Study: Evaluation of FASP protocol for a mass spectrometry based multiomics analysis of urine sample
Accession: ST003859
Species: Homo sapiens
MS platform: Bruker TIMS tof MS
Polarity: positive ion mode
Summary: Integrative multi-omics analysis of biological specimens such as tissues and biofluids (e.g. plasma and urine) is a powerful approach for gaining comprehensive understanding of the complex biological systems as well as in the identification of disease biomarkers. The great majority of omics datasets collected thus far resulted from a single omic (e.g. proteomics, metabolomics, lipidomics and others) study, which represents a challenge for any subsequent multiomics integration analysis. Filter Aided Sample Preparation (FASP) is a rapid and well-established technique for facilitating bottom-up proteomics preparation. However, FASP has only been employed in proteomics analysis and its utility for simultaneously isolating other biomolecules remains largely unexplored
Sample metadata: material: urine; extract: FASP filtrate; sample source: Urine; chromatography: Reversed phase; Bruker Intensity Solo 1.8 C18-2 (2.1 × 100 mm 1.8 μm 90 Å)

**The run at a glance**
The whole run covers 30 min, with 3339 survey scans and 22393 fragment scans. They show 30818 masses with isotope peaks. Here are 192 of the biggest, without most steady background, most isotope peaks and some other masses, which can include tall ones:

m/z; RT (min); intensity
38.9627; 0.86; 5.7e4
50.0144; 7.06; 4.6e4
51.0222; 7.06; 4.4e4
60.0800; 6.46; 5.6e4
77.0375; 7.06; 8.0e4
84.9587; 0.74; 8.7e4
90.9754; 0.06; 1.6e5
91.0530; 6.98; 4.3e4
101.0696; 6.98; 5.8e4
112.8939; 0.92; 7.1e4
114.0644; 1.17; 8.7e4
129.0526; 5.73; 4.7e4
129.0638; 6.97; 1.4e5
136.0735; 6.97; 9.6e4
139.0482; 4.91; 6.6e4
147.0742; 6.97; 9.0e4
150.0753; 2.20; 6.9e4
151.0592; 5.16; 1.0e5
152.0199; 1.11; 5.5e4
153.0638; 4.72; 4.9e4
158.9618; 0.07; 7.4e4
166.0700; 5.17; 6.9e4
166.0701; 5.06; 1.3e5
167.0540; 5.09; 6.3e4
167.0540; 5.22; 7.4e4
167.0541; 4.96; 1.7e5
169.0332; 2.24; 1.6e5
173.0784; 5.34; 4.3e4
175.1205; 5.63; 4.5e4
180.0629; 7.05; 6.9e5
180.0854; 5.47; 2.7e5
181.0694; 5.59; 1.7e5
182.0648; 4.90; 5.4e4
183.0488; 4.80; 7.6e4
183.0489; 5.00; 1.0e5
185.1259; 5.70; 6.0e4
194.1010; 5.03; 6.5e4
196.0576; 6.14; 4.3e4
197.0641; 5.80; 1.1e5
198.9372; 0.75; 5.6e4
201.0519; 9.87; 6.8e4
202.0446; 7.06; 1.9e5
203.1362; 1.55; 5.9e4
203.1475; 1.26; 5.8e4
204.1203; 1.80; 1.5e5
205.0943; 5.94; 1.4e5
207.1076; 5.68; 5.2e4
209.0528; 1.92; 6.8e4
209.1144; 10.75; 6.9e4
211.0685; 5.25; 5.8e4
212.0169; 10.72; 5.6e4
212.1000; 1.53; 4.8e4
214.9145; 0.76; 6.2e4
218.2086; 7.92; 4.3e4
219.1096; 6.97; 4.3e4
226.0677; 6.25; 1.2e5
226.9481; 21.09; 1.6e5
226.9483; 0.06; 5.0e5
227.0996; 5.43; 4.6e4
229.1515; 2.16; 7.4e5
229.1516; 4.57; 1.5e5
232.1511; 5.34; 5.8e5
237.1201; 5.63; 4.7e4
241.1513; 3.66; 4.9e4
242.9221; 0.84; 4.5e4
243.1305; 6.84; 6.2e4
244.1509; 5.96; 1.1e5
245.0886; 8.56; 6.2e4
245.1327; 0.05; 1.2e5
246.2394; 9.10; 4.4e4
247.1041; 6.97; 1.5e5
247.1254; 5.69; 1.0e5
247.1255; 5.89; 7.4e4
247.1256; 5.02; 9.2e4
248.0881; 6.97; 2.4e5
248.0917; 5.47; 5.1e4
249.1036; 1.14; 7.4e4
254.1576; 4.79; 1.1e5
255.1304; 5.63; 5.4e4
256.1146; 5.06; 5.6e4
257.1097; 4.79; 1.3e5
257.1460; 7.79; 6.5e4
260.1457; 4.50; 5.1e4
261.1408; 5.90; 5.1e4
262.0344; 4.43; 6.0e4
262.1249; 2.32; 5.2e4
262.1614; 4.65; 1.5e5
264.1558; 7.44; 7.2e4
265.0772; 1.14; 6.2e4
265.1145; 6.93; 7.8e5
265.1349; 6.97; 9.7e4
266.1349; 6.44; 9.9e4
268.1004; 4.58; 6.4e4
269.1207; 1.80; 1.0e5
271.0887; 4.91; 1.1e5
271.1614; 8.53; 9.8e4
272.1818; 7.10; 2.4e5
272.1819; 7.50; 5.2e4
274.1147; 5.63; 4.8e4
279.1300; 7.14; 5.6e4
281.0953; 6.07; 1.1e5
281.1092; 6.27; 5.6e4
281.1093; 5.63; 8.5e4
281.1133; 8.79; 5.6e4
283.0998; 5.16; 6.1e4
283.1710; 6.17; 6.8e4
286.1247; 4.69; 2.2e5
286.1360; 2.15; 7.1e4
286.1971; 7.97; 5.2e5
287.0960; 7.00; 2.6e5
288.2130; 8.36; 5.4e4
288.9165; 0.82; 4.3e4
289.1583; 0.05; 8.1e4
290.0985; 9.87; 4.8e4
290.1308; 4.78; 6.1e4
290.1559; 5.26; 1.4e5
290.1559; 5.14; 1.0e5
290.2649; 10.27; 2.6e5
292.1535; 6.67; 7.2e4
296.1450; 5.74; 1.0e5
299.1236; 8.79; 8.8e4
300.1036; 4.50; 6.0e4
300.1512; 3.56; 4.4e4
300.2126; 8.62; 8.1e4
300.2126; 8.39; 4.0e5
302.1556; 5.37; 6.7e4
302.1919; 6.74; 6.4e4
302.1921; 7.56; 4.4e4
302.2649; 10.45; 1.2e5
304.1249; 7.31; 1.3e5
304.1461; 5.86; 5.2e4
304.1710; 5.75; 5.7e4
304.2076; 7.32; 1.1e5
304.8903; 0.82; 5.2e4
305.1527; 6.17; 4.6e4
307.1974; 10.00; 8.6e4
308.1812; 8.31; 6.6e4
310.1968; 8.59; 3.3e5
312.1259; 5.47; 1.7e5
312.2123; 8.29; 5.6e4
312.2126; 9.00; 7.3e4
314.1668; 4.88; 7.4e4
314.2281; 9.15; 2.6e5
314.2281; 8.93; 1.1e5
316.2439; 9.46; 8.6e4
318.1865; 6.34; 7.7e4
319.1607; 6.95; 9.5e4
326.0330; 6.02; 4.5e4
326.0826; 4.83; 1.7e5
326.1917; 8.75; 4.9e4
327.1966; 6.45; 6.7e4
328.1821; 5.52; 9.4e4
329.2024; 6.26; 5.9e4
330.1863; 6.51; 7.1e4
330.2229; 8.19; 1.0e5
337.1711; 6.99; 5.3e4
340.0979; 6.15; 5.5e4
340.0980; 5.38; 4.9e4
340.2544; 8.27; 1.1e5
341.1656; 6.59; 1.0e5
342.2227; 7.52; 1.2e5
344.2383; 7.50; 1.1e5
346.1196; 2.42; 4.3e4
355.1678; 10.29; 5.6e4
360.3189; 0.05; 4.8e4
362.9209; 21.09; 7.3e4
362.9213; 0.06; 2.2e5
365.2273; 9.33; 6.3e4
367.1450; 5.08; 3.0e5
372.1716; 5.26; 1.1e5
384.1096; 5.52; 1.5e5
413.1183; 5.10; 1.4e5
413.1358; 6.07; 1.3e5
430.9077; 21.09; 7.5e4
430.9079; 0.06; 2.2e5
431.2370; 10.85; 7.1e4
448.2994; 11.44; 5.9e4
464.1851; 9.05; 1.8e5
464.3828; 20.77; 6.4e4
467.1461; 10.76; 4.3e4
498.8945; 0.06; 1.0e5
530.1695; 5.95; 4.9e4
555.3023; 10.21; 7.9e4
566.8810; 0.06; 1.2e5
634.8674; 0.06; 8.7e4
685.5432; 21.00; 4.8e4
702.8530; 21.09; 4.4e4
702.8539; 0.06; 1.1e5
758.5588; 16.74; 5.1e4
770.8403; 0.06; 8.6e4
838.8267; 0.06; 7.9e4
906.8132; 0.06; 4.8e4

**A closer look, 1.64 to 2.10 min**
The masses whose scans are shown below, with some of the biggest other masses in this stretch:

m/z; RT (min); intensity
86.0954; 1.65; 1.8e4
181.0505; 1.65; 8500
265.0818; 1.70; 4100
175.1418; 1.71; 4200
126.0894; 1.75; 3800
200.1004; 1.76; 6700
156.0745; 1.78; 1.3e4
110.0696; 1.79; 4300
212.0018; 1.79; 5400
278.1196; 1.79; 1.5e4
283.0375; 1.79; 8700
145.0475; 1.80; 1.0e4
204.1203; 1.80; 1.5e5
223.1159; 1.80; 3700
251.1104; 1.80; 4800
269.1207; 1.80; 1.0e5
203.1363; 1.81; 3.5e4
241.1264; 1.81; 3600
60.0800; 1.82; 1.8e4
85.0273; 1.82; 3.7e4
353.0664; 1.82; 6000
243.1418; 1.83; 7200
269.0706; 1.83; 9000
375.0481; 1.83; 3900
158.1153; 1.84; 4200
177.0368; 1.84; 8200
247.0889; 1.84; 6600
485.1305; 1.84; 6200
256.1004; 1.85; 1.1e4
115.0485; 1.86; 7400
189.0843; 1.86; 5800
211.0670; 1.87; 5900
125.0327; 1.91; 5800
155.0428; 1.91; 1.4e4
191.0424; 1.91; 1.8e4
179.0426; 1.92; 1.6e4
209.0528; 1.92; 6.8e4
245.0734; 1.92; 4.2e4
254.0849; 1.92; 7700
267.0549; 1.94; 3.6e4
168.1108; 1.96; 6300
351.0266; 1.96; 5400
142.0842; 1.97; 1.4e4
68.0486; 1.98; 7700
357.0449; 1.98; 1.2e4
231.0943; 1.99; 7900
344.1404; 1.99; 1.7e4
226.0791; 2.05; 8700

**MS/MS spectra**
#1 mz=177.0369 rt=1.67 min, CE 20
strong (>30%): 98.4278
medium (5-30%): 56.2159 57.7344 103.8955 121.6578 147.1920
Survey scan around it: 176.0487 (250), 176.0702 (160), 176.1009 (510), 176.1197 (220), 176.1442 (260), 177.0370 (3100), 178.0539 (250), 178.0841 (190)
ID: Tentative composition C6H9O6+. A better scan would help confirm this. Much of the strong signal is not assigned to this ion.

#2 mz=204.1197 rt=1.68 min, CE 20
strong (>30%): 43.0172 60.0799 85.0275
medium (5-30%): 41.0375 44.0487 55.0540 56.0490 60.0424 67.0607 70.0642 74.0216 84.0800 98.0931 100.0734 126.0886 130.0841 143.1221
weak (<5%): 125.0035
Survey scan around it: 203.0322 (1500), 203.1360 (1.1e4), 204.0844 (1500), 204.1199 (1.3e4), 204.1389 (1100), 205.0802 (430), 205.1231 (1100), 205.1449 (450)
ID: The ion is C9H18NO4+.
Peaks: 130.0841 = C6H12NO2+ (loss of C3H6O2) | 100.0734 = C5H10NO+ (loss of C4H8O3) | 85.0275 = C4H5O2+ (loss of C5H13NO2) | 84.0800 = C5H10N+ (loss of C4H8O4) | 74.0216 = C2H4NO2+ (loss of C7H14O2) | 70.0642 = C4H8N+ (loss of C5H10O4) | 60.0799 = C3H10N+ (loss of C6H8O4) | 60.0424 = C2H6NO+ (loss of C7H12O3) | 56.0490 = C3H6N+ (loss of C6H12O4) | 55.0540 = C4H7+ (loss of C5H11NO4) | 44.0487 = C2H6N+ (loss of C7H12O4) | 43.0172 = C2H3O+ (loss of C7H15NO3) | 41.0375 = C3H5+ (loss of C6H13NO4)

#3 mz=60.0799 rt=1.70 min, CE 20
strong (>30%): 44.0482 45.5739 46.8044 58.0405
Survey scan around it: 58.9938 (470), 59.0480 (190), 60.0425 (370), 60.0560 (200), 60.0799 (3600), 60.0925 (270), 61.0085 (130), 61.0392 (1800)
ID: Appears at about the same time as scan 2, whose fragments include this mass, so it may be a piece formed before the scan. Going by this scan only: The ion is C3H10N+. A better scan would help confirm this. Much of the strong signal is not assigned to this ion.

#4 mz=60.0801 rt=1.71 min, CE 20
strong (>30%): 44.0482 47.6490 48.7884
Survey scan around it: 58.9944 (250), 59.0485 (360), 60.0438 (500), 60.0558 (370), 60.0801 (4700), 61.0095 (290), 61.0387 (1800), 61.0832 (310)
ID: Appears at about the same time as scan 2, which has this ion among its fragments, so it may be a piece formed before the scan. Going by this scan only: The ion is C3H10N+. A better scan would help confirm this.
Possible structures for C3H9N [M+H]+ (probability): Trimethylamine, CN(C)C: 14% | Isopropylamine, CC(C)N: 13% | Ethylmethylamine, CCNC: 7% | Propylamine, CCCN: 4% | none of these: 62%
Peaks: 44.0482 = C2H6N+ (loss of CH4)

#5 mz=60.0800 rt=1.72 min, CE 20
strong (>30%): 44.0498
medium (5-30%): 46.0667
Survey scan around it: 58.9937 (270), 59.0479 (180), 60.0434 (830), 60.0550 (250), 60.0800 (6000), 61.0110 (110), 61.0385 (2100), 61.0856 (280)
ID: Appears at about the same time as scan 2, which has this ion among its fragments, so it may be a piece formed before the scan. From this scan alone: Tentative composition C3H10N+.
Possible structures for C3H9N [M+H]+ (probability): Trimethylamine, CN(C)C: 22% | Isopropylamine, CC(C)N: 10% | Ethylmethylamine, CCNC: 6% | Propylamine, CCCN: 4% | none of these: 58%
Peaks: 46.0667 = C2H8N+ (loss of CH2) | 44.0498 = C2H6N+ (loss of CH4)

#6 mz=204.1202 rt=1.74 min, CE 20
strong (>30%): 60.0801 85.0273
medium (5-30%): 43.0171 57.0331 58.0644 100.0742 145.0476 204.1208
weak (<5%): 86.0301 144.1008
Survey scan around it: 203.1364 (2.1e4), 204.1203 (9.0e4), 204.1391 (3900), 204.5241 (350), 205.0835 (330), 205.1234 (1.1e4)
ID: [M]+ of C9H18NO4; a weak lead is Acetylcarnitine, CC(=O)OC(CC(=O)O)C[N+](C)(C)C or something close to it.
Peaks: 204.1208 = precursor | 145.0476 = C6H9O4+ (loss of C3H9N) | 144.1008 = C7H14NO2+ (loss of C2H4O2) | 100.0742 = C5H10NO+ (loss of C4H8O3) | 85.0273 = C4H5O2+ (loss of C5H13NO2) | 60.0801 = C3H10N+ (loss of C6H8O4) | 58.0644 = C3H8N+ (loss of C6H10O4) | 57.0331 = C3H5O+ (loss of C6H13NO3) | 43.0171 = C2H3O+ (loss of C7H15NO3)

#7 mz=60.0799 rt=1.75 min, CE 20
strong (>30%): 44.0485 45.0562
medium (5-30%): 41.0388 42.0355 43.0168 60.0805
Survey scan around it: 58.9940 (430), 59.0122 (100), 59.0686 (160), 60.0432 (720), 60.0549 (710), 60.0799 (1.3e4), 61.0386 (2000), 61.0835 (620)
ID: Comes out with scan 6, which has this ion among its fragments, so it may be a piece broken off in the ion source. Going by this scan only: The ion is C3H10N+. Possibly formed in the source.
Peaks: 60.0805 = precursor | 44.0485 = C2H6N+ (loss of CH4)

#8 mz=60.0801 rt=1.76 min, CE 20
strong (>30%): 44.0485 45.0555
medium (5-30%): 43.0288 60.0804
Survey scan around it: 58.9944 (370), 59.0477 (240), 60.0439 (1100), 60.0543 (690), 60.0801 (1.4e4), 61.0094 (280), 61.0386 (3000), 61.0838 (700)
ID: Comes out with scan 6, which has this ion among its fragments, so it may be a piece formed before the scan. Without that clue: The ion is C3H10N+. A better scan would help confirm this.
Possible structures for C3H9N [M+H]+ (probability): Trimethylamine, CN(C)C: 14% | Isopropylamine, CC(C)N: 13% | Ethylmethylamine, CCNC: 7% | Propylamine, CCCN: 4% | none of these: 62%
Peaks: 60.0804 = precursor | 44.0485 = C2H6N+ (loss of CH4)

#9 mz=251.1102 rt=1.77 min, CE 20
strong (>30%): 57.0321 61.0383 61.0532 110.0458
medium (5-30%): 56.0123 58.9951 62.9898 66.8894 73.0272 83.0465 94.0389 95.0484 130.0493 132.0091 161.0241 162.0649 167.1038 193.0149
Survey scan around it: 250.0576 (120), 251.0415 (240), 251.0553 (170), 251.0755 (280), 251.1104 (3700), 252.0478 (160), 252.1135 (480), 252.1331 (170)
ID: Tentative composition C11H15N4O3+. Another ion of the same compound would help confirm this.
Peaks: 162.0649 = C8H8N3O+ (loss of C3H7NO2) | 161.0241 = C9H5O3+ (loss of C2H10N4) | 130.0493 = C5H8NO3+ (loss of C6H7N3) | 95.0484 = C6H7O+ (loss of C5H8N4O2) | 94.0389 = C4H4N3+ (loss of C7H11NO3) | 73.0272 = C3H5O2+ (loss of C8H10N4O) | 57.0321 = C3H5O+ (loss of C8H10N4O2) | 56.0123 = C2H2NO+ (loss of C9H13N3O2)

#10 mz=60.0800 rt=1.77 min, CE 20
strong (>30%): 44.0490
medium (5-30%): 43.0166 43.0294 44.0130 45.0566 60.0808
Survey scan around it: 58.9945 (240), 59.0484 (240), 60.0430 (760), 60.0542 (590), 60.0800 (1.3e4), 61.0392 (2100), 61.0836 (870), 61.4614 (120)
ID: Comes out with scan 6, which has this ion among its fragments, so it may be a piece broken off in the ion source. Without that clue: The ion is C3H10N+. A better scan would help confirm this.
Possible structures for C3H9N [M+H]+ (probability): Trimethylamine, CN(C)C: 14% | Isopropylamine, CC(C)N: 13% | Ethylmethylamine, CCNC: 7% | Propylamine, CCCN: 4% | none of these: 62%
Peaks: 60.0808 = precursor | 44.0490 = C2H6N+ (loss of CH4)

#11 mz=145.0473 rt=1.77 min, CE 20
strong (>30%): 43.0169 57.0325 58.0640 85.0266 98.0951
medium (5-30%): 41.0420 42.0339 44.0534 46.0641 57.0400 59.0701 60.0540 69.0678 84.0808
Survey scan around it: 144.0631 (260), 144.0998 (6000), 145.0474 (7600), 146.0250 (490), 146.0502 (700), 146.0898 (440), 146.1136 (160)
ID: Precursor loses C2H4O2 to 85.0266. Fragments with one fitting formula: 69.0678 C5H9+, 57.0325 C3H5O+, 43.0169 C2H3O+, 42.0339 C2H4N+.

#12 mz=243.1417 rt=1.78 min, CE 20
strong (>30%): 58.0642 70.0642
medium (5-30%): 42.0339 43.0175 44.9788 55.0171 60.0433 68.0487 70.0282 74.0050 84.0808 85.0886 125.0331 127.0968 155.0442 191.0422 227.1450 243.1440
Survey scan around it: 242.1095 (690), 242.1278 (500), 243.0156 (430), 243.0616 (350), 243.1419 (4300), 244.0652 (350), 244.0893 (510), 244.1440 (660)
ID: Fragments with one fitting formula: 84.0808 C5H10N+, 70.0642 C4H8N+, 60.0433 C2H6NO+, 58.0642 C3H8N+, 55.0171 C3H3O+, 43.0175 C2H3O+, 42.0339 C2H4N+. Ranked ion formulas (unconfirmed): C10H19N4O3+, score 0.25.

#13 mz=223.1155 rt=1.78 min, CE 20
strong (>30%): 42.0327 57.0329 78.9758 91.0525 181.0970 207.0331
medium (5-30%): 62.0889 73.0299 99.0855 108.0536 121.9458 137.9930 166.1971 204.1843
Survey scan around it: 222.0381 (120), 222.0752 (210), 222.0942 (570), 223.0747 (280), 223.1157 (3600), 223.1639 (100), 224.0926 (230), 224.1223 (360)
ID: Fragments with one fitting formula: 57.0329 C3H5O+, 42.0327 C2H4N+.

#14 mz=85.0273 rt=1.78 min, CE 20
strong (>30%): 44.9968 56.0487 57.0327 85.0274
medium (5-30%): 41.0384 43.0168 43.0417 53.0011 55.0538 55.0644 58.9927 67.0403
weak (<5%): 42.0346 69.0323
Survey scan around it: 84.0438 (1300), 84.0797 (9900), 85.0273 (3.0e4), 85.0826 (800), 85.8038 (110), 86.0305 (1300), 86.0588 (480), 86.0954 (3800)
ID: Elutes with scan 6, whose fragments include this mass, so it may be a piece broken off in the ion source. From this scan alone: Tentative composition C4H5O2+. Possibly formed in the source.
Peaks: 85.0274 = precursor | 57.0327 = C3H5O+ (loss of CO) | 53.0011 = C3HO+ (loss of CH4O) | 44.9968 = CHO2+ (loss of C3H4) | 43.0168 = C2H3O+ (loss of C2H2O) | 41.0384 = C3H5+ (loss of CO2)

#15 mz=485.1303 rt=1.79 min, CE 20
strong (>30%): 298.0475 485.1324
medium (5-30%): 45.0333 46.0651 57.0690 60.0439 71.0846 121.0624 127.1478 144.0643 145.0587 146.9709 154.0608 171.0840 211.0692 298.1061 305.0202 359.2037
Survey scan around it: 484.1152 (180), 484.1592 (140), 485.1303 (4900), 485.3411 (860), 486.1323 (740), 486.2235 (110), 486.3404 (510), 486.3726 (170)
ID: Fragments with one fitting formula: 145.0587 C5H9N2O3+, 127.1478 C9H19+, 71.0846 C5H11+, 60.0439 C2H6NO+, 57.0690 C4H9+, 46.0651 C2H8N+, 45.0333 C2H5O+.

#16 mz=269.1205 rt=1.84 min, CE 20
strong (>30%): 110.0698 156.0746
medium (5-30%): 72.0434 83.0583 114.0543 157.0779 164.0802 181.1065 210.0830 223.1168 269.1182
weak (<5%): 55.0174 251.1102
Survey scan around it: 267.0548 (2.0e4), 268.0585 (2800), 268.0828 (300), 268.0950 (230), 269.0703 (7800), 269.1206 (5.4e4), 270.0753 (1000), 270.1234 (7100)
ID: N-Acetyl-L-carnosine, CC(=O)NCCC(=O)NC(Cc1cnc[nH]1)C(=O)O; C11H16N4O4, [M+H]+. No standard was run.
Possible structures for C11H16N4O4 [M+H]+ (probability): N-Acetyl-L-carnosine, CC(=O)NCCC(=O)NC(Cc1cnc[nH]1)C(=O)O: 90% | none of these: 10%
Peaks: 251.1102 = C11H15N4O3+ (loss of H2O) | 223.1168 = C10H15N4O2+ (loss of CH2O2) | 181.1065 = C8H13N4O+ (loss of C3H4O3) | 164.0802 = C8H10N3O+ (loss of C3H7NO3) | 156.0746 = C6H10N3O2+ (piece *NC(Cc1cnc[nH]1)C(=O)O) | 114.0543 = C5H8NO2+ (piece *C(=O)CCNC(C)=O) | 110.0698 = C5H8N3+ histidine immonium | 83.0583 = C4H7N2+ (piece *Cc1cnc[nH]1) | 72.0434 = C3H6NO+ (loss of C8H11N3O3) | 55.0174 = C3H3O+

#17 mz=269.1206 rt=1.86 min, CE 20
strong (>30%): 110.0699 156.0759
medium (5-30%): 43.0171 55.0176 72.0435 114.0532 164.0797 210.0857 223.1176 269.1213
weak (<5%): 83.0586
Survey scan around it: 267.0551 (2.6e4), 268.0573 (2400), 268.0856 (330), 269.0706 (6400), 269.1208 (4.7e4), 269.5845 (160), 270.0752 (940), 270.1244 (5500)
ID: N-Acetyl-L-carnosine, CC(=O)NCCC(=O)NC(Cc1cnc[nH]1)C(=O)O; C11H16N4O4, [M+H]+. No standard was run.
Possible structures for C11H16N4O4 [M+H]+ (probability): N-Acetyl-L-carnosine, CC(=O)NCCC(=O)NC(Cc1cnc[nH]1)C(=O)O: 91% | none of these: 9%
Peaks: 269.1213 = precursor | 223.1176 = C10H15N4O2+ (loss of CH2O2) | 210.0857 = C9H12N3O3+ (piece *CCC(=O)NC(Cc1cnc[nH]1)C(=O)O) | 164.0797 = C8H10N3O+ (loss of C3H7NO3) | 156.0759 = C6H10N3O2+ (piece *NC(Cc1cnc[nH]1)C(=O)O) | 114.0532 = C5H8NO2+ (piece *C(=O)CCNC(C)=O) | 110.0699 = C5H8N3+ histidine immonium | 83.0586 = C4H7N2+ (piece *Cc1cnc[nH]1) | 72.0435 = C3H6NO+ (loss of C8H11N3O3) | 55.0176 = C3H3O+ | 43.0171 = C2H3O+

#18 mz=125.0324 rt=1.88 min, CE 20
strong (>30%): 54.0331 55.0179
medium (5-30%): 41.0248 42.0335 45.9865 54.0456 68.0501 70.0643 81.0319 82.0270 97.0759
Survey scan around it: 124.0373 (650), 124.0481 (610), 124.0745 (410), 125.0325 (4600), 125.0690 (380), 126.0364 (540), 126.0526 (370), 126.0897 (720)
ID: The ion is C5H5N2O2+. A better scan would help confirm this.
Peaks: 82.0270 = C4H4NO+ (loss of HNCO) | 55.0179 = C3H3O+ (loss of C2H2N2O) | 54.0331 = C3H4N+ (loss of C2HNO2) | 42.0335 = C2H4N+ (loss of C3HNO2)

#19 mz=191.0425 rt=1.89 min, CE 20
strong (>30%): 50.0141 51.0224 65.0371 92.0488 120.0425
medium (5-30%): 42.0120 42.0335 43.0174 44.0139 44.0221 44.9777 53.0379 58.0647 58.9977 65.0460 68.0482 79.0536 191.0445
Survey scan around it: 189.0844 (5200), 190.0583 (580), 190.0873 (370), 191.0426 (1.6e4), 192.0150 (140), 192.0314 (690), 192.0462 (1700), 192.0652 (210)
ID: Tentative composition C9H7N2O3+. A better scan would help confirm this.
Peaks: 191.0445 = precursor | 120.0425 = C7H6NO+ (loss of C2HNO2) | 92.0488 = C6H6N+ (loss of C3HNO3) | 79.0536 = C6H7+ (loss of C3N2O3) | 65.0371 = C5H5+ (loss of C4H2N2O3) | 51.0224 = C4H3+ (loss of C5H4N2O3) | 44.0139 = CH2NO+ (loss of C8H5NO2) | 43.0174 = C2H3O+ (loss of C7H4N2O2)

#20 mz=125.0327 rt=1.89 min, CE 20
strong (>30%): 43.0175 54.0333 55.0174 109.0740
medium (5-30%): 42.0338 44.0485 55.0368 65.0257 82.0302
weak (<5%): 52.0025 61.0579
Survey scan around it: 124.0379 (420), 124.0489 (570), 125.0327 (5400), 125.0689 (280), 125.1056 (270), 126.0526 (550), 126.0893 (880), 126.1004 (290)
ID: The ion is C5H5N2O2+.
Peaks: 82.0302 = C4H4NO+ (loss of HNCO) | 55.0174 = C3H3O+ (loss of C2H2N2O) | 54.0333 = C3H4N+ (loss of C2HNO2) | 43.0175 = C2H3O+ (loss of C3H2N2O) | 42.0338 = C2H4N+ (loss of C3HNO2)

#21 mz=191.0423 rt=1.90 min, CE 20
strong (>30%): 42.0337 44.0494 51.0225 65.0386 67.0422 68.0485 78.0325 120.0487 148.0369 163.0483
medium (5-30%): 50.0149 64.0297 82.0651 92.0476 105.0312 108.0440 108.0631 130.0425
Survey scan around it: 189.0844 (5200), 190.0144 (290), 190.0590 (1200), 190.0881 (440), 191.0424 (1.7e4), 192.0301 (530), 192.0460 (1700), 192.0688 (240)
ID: Tentative composition C9H7N2O3+. Another ion of the same compound would help confirm this.
Peaks: 163.0483 = C8H7N2O2+ (loss of CO) | 148.0369 = C8H6NO2+ (loss of HNCO) | 108.0440 = C6H6NO+ (loss of C3HNO2) | 105.0312 = C7H5O+ (loss of C2H2N2O2) | 92.0476 = C6H6N+ (loss of C3HNO3) | 78.0325 = C5H4N+ (loss of C4H3NO3) | 65.0386 = C5H5+ (loss of C4H2N2O3) | 51.0225 = C4H3+ (loss of C5H4N2O3)

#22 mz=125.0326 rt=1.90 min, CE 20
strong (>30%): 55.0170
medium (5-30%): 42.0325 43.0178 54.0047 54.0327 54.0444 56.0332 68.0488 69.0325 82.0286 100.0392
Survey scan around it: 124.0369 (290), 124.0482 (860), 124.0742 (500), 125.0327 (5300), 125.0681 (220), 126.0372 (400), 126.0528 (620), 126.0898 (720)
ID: The ion is C5H5N2O2+.
Peaks: 82.0286 = C4H4NO+ (loss of HNCO) | 69.0325 = C4H5O+ (loss of CN2O) | 55.0170 = C3H3O+ (loss of C2H2N2O) | 54.0327 = C3H4N+ (loss of C2HNO2) | 43.0178 = C2H3O+ (loss of C3H2N2O) | 42.0325 = C2H4N+ (loss of C3HNO2)

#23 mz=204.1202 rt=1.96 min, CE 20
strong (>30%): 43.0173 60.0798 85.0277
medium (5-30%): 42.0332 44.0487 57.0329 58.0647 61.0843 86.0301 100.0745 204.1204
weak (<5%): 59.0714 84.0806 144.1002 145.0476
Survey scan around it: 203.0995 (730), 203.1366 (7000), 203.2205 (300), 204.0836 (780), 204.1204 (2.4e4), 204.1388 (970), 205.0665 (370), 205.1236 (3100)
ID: The ion is C9H18NO4+.
Peaks: 204.1204 = precursor | 145.0476 = C6H9O4+ (loss of C3H9N) | 144.1002 = C7H14NO2+ (loss of C2H4O2) | 100.0745 = C5H10NO+ (loss of C4H8O3) | 85.0277 = C4H5O2+ (loss of C5H13NO2) | 84.0806 = C5H10N+ (loss of C4H8O4) | 60.0798 = C3H10N+ (loss of C6H8O4) | 58.0647 = C3H8N+ (loss of C6H10O4) | 57.0329 = C3H5O+ (loss of C6H13NO3) | 44.0487 = C2H6N+ (loss of C7H12O4) | 43.0173 = C2H3O+ (loss of C7H15NO3) | 42.0332 = C2H4N+ (loss of C7H14O4)

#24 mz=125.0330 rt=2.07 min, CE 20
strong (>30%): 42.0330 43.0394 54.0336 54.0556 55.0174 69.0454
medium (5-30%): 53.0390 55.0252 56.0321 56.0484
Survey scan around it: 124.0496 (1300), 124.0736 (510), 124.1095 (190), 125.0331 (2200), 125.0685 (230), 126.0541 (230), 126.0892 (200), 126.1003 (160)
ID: The ion is C5H5N2O2+.
Peaks: 69.0454 = C3H5N2+ (loss of C2O2) | 55.0174 = C3H3O+ (loss of C2H2N2O) | 54.0336 = C3H4N+ (loss of C2HNO2) | 53.0390 = C4H5+ (loss of CN2O2) | 42.0330 = C2H4N+ (loss of C3HNO2)

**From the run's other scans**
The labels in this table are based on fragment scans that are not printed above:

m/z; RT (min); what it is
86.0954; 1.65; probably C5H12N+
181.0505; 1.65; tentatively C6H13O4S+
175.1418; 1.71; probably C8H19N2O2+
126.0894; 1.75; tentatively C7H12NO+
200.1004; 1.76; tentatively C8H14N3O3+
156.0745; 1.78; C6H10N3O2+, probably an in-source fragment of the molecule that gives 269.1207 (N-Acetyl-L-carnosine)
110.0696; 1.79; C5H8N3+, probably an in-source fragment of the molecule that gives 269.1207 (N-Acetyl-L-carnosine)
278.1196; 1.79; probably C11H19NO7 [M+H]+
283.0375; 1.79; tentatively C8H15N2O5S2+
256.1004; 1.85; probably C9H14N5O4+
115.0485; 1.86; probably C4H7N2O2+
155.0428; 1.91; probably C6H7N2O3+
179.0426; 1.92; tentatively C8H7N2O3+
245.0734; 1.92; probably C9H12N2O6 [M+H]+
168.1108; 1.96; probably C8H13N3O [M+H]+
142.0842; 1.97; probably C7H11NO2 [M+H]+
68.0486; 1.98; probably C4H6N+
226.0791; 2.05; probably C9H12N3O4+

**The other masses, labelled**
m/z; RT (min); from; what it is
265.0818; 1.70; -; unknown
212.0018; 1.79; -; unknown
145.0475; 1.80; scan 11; unknown
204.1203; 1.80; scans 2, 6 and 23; tentatively Acetylcarnitine or an isomer, C9H18NO4 [M]+
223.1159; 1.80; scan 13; unknown
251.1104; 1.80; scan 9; tentatively C11H15N4O3+
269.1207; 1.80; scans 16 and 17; N-Acetyl-L-carnosine, C11H16N4O4 [M+H]+
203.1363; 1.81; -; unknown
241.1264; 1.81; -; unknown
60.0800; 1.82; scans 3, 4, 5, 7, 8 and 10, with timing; C3H10N+, probably an in-source fragment of the molecule that gives 204.1203 (tentatively Acetylcarnitine or an isomer)
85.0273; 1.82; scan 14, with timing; C4H5O2+, probably an in-source fragment of the molecule that gives 204.1203 (tentatively Acetylcarnitine or an isomer)
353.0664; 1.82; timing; probably [2M+H]+ of the molecule that gives 177.0368 (tentatively C6H8O6)
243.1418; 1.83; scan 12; unknown
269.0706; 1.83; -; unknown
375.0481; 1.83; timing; probably [2M+Na]+ of the molecule that gives 177.0368 (tentatively C6H8O6)
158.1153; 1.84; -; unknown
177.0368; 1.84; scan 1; tentatively C6H9O6+ (the spectrum may be mixed), which with 353.0664 and 375.0481 fits [M+H]+ of C6H8O6
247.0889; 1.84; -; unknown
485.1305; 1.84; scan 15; unknown
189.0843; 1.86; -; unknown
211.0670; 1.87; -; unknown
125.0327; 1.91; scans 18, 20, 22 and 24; probably C5H5N2O2+
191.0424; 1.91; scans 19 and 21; tentatively C9H7N2O3+
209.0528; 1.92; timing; probably [M+H-2H2O]+ of the molecule that gives 245.0734 (C9H12N2O6)
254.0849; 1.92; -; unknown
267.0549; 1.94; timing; probably [M+Na]+ of the molecule that gives 245.0734 (C9H12N2O6)
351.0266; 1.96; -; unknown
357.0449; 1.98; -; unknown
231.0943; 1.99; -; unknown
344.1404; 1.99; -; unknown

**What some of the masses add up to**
- At 1.80 min, 3 masses probably come from one molecule, N-Acetyl-L-carnosine (C11H16N4O4): 269.1207 [M+H]+, 110.0696 fragment and 156.0745 fragment.
- At 1.80 min, 3 masses probably come from one molecule, tentatively Acetylcarnitine or an isomer (C9H18NO4): 204.1203 [M]+, 60.0800 fragment and 85.0273 fragment.
- At 1.84 min, 3 masses probably come from one molecule, C6H8O6: 177.0368 [M+H]+, 353.0664 [2M+H]+ and 375.0481 [2M+Na]+.
- At 1.92 min, 3 masses probably come from one molecule, C9H12N2O6: 245.0734 [M+H]+, 267.0549 [M+Na]+ and 209.0528 [M+H-2H2O]+.